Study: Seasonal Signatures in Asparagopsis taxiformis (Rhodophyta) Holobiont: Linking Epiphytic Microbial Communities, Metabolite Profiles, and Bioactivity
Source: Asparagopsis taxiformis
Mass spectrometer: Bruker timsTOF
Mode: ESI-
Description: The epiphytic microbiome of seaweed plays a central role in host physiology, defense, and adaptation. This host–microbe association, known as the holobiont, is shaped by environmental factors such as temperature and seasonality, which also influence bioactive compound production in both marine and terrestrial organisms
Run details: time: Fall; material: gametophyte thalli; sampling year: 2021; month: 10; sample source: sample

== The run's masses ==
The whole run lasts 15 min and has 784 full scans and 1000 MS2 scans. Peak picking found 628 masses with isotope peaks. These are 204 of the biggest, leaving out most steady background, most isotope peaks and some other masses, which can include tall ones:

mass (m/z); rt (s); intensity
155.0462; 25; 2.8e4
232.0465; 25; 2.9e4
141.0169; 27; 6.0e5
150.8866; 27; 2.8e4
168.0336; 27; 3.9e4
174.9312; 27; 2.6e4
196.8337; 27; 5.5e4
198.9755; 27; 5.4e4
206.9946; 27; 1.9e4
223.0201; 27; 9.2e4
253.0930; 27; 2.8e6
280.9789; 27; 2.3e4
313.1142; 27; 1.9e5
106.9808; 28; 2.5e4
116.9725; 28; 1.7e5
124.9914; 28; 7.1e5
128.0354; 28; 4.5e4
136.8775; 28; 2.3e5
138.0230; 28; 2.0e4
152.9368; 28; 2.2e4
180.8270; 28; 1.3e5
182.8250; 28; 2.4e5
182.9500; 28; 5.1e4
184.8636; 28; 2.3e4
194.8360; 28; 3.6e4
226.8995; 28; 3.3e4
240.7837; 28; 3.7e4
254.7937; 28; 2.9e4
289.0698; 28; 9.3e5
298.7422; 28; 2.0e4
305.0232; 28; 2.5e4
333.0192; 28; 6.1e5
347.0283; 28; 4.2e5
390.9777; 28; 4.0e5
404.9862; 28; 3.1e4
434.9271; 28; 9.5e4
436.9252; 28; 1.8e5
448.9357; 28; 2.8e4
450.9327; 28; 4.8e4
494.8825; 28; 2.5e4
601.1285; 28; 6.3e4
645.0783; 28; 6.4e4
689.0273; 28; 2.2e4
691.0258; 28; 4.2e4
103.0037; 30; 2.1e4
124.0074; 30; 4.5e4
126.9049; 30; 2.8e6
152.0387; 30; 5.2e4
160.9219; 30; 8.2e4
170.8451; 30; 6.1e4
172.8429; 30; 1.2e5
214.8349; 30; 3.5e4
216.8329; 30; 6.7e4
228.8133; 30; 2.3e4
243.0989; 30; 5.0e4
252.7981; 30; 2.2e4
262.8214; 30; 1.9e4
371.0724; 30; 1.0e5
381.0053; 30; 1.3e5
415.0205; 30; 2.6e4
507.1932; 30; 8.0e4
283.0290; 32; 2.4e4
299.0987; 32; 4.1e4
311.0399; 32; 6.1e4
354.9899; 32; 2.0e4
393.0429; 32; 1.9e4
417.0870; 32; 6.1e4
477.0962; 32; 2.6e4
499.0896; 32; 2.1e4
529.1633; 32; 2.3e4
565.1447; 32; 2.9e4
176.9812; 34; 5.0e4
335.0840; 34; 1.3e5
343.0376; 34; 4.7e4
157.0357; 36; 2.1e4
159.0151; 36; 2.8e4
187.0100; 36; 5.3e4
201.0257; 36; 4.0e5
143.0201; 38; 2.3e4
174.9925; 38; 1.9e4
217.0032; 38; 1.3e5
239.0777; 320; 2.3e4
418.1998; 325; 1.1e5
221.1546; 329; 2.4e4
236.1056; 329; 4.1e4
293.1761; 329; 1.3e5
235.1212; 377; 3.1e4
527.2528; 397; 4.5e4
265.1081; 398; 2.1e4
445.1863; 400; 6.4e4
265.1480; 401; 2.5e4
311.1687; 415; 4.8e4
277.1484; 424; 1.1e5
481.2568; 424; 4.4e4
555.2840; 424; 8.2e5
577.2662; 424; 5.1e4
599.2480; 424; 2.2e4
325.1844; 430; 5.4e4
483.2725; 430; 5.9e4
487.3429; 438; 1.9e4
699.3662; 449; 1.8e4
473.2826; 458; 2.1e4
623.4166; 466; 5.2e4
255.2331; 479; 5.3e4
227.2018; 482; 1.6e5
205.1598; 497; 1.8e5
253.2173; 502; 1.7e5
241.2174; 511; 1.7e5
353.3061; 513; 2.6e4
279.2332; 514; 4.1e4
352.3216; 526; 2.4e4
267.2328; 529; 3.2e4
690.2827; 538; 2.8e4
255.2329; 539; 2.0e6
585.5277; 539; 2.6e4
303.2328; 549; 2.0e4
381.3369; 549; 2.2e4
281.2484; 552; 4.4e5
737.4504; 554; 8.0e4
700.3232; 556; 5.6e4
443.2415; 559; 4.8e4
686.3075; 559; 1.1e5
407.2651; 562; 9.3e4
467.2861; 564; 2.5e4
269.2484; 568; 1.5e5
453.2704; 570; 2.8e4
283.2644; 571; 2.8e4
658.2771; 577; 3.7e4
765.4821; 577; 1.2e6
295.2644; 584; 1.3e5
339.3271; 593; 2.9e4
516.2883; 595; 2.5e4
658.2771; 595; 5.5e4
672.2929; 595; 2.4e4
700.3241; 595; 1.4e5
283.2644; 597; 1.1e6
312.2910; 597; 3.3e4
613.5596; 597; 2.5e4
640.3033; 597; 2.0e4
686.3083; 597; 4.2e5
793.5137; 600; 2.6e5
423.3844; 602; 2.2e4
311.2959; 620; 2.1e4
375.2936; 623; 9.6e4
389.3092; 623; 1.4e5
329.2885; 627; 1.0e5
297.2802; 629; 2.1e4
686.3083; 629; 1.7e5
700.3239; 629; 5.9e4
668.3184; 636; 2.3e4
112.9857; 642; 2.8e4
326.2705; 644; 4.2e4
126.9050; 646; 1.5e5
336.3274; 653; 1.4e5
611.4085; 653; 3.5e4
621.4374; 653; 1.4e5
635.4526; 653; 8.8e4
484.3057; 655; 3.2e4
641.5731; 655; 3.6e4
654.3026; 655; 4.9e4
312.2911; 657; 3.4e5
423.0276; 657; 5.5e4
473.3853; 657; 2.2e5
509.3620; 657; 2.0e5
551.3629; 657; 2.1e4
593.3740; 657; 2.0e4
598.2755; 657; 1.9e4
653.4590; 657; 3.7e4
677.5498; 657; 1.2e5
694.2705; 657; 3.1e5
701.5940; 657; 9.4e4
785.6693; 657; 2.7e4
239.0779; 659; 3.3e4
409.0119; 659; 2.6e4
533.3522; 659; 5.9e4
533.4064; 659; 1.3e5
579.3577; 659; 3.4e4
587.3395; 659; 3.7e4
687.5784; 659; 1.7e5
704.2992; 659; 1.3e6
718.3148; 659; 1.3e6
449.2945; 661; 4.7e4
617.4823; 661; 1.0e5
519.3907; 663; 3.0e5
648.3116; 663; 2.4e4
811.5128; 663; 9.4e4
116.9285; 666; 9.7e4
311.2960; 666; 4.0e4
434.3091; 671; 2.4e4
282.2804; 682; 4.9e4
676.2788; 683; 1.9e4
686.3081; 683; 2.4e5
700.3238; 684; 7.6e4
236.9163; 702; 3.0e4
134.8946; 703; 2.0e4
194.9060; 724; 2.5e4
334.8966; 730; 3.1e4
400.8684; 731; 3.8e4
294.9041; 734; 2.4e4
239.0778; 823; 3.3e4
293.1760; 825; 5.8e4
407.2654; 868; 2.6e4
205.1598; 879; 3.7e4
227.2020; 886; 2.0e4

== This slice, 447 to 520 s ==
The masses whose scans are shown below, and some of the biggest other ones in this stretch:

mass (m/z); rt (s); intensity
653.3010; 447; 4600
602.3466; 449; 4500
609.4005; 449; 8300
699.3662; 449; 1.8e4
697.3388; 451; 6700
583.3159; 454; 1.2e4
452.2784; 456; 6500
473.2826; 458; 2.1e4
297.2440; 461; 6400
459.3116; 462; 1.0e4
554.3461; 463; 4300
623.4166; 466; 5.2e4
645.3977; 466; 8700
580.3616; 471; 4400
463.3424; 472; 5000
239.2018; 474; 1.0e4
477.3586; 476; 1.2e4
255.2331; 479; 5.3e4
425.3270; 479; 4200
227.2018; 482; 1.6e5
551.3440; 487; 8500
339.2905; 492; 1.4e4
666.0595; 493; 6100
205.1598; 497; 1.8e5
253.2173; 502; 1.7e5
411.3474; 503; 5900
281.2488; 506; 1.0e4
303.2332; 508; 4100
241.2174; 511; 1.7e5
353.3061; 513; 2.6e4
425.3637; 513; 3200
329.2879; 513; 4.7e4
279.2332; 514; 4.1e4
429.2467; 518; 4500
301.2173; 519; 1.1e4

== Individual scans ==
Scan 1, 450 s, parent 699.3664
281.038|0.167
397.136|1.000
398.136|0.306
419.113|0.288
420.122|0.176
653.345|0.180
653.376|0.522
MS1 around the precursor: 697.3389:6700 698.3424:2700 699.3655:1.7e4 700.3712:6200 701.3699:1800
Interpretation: Formula: undetermined. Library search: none.

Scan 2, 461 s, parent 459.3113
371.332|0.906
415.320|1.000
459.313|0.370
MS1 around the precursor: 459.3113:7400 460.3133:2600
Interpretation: Ion formula C28H43O5-; adduct and structure open. A better scan would help confirm this.

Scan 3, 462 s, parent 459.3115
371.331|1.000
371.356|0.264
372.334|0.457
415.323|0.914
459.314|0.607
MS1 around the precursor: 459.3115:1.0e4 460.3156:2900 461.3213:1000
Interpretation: Ion formula C28H43O5-; adduct and structure open. Confidence 0.93.
Possible structures for C28H44O5 [M-H]- (probability): CC1(C)C(O)CCC2(C)C1CCC1(C)C2CCC2C3C(C(=O)O)CCC3(C(=O)O)CCC21C, p=0.14 | Cc1c(C)c(C(CC(=O)O)C(=O)O)c(C)c2c1OC(C)(CCCC(C)CCCC(C)C)CC2, p=0.05 | not listed, p=0.81
Fragment ions: 371.331 C26H43O- loss of C2O4 | 415.323 C27H43O3- loss of CO2 | 459.314 C28H43O5- (precursor)

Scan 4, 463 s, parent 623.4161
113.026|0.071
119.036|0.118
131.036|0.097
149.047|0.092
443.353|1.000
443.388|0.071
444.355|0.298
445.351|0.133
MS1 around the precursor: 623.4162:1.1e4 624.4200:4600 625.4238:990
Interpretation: Losses from the precursor: C6H12O6 to 443.353. Formula: undetermined. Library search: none.

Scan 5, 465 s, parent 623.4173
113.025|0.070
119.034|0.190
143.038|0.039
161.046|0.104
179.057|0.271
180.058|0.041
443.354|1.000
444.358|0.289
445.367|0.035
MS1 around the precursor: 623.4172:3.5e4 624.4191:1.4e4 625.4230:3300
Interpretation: Losses from the precursor: C6H12O6 to 443.354. Formula: undetermined. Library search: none.

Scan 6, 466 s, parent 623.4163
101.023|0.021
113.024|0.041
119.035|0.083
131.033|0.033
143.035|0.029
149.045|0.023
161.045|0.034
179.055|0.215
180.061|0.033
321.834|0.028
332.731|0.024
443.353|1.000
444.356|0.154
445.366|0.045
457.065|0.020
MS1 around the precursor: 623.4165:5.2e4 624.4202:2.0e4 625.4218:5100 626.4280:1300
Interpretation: Losses from the precursor: C6H12O6 to 443.353. Formula: undetermined. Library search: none.

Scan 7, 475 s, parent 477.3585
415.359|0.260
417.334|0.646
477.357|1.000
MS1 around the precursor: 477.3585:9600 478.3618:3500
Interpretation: Ion formula C29H49O5-; adduct and structure open. A better scan would help confirm this.

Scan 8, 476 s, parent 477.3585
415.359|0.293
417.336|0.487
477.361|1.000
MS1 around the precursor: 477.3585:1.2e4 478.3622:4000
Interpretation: Ion formula C29H49O5-; adduct and structure open. Confidence 0.99.
Fragment ions: 415.359 C28H47O2- loss of CH2O3 | 417.336 C27H45O3- loss of C2H4O2 | 477.361 C29H49O5- (precursor)

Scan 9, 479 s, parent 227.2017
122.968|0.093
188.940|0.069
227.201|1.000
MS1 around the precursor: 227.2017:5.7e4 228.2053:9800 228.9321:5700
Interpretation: Best ion formula, uncertain: C14H27O2-.

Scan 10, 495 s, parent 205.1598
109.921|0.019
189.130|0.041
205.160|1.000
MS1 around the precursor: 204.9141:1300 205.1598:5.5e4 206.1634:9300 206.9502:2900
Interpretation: Likely formula C14H22O ([M-H]-, ion C14H21O-). A better scan would help confirm this. Confidence 0.86.
Possible structures for C14H22O [M-H]- (probability): 2,4-di-tert-Butylphenol, CC(C)(C)c1ccc(O)c(C(C)(C)C)c1, p=0.39 | 2,6-Di-tert-butylphenol, CC(C)(C)c1cccc(C(C)(C)C)c1O, p=0.22 | 2,5-Di-tert-butylphenol, CC(C)(C)c1ccc(C(C)(C)C)c(O)c1, p=0.13 | not listed, p=0.26
Fragment ions: 189.130 C13H17O- loss of CH4 | 205.160 C14H21O- (precursor)

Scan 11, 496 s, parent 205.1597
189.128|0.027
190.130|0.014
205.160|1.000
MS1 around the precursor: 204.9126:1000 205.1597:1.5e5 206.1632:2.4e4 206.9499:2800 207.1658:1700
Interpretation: [M-H]- of C14H22O; best candidate, uncertain: 2,4-di-tert-Butylphenol, CC(C)(C)c1ccc(O)c(C(C)(C)C)c1. Confidence 0.54.
Possible structures for C14H22O [M-H]- (probability): 2,4-di-tert-Butylphenol, CC(C)(C)c1ccc(O)c(C(C)(C)C)c1, p=0.54 | 2,6-Di-tert-butylphenol, CC(C)(C)c1cccc(C(C)(C)C)c1O, p=0.09 | 2,5-Di-tert-butylphenol, CC(C)(C)c1ccc(C(C)(C)C)c(O)c1, p=0.06 | not listed, p=0.31
Fragment ions: 189.128 C13H17O- loss of CH4 | 205.160 C14H21O- (precursor)

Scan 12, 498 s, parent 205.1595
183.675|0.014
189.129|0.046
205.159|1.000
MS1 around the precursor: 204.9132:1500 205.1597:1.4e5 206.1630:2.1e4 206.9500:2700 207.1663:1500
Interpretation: Likely formula C14H22O ([M-H]-, ion C14H21O-). A better scan would help confirm this. Confidence 0.93.
Possible structures for C14H22O [M-H]- (probability): 2,4-di-tert-Butylphenol, CC(C)(C)c1ccc(O)c(C(C)(C)C)c1, p=0.30 | 2,6-Di-tert-butylphenol, CC(C)(C)c1cccc(C(C)(C)C)c1O, p=0.17 | 2,5-Di-tert-butylphenol, CC(C)(C)c1ccc(C(C)(C)C)c(O)c1, p=0.15 | 3,5-Di-tert-butylphenol, CC(C)(C)c1cc(O)cc(C(C)(C)C)c1, p=0.07 | 3,4-ditert-butylphenol, CC(C)(C)c1ccc(O)cc1C(C)(C)C, p=0.03 | not listed, p=0.28
Fragment ions: 189.129 C13H17O- loss of CH4 | 205.159 C14H21O- (precursor)

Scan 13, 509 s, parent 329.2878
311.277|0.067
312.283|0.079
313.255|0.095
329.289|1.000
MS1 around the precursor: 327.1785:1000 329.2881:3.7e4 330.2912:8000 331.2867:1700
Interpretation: Best ion formula, uncertain: C20H41OS-. A better scan would help confirm this.

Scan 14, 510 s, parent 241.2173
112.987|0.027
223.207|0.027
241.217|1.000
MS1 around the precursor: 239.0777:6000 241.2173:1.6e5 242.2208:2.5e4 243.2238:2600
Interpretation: Best ion formula, uncertain: C15H29O2-. Confidence 0.83.
Fragment ions: 223.207 C15H27O- loss of H2O | 241.217 C15H29O2- (precursor)

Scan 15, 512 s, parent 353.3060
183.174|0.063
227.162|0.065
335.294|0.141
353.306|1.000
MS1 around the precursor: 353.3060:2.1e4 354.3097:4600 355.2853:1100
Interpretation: Likely formula C22H42O3 ([M-H]-, ion C22H41O3-). A better scan would help confirm this. Confidence 0.92.
Possible structures for C22H42O3 [M-H]- (probability): 12-(3-octyloxiran-2-yl)dodecanoic acid, CCCCCCCCC1OC1CCCCCCCCCCCC(=O)O, p=0.19 | not listed, p=0.81
Fragment ions: 335.294 C22H39O2- loss of H2O | 353.306 C22H41O3- (precursor)

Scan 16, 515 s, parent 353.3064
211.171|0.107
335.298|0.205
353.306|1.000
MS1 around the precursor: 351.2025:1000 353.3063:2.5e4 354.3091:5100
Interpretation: Ion formula C22H41O3-; adduct and structure open. A better scan would help confirm this.

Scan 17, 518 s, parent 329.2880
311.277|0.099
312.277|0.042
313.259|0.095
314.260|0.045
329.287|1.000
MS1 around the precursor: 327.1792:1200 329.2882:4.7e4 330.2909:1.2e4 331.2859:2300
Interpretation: Best ion formula, uncertain: C20H41OS-. A better scan would help confirm this.

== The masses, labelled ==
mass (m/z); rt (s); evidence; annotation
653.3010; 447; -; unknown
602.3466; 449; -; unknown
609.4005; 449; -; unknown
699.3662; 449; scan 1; unknown
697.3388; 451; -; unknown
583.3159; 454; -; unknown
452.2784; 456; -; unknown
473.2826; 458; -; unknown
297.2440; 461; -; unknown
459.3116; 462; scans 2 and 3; probably C28H43O5-
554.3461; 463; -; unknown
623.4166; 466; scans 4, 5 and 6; unknown
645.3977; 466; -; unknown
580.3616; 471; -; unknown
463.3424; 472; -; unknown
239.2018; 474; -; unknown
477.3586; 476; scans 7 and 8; probably C29H49O5-
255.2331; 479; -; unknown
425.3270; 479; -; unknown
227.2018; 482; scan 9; tentatively C14H27O2-
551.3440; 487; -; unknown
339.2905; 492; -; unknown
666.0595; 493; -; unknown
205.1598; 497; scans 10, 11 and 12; tentatively 2,4-di-tert-Butylphenol, C14H22O [M-H]-, usually a lab contaminant
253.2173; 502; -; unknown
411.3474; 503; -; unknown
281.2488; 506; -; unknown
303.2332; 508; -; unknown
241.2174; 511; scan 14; tentatively C15H29O2-
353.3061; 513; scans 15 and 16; probably C22H42O3 [M-H]-
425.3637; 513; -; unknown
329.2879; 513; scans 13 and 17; tentatively C20H41OS-
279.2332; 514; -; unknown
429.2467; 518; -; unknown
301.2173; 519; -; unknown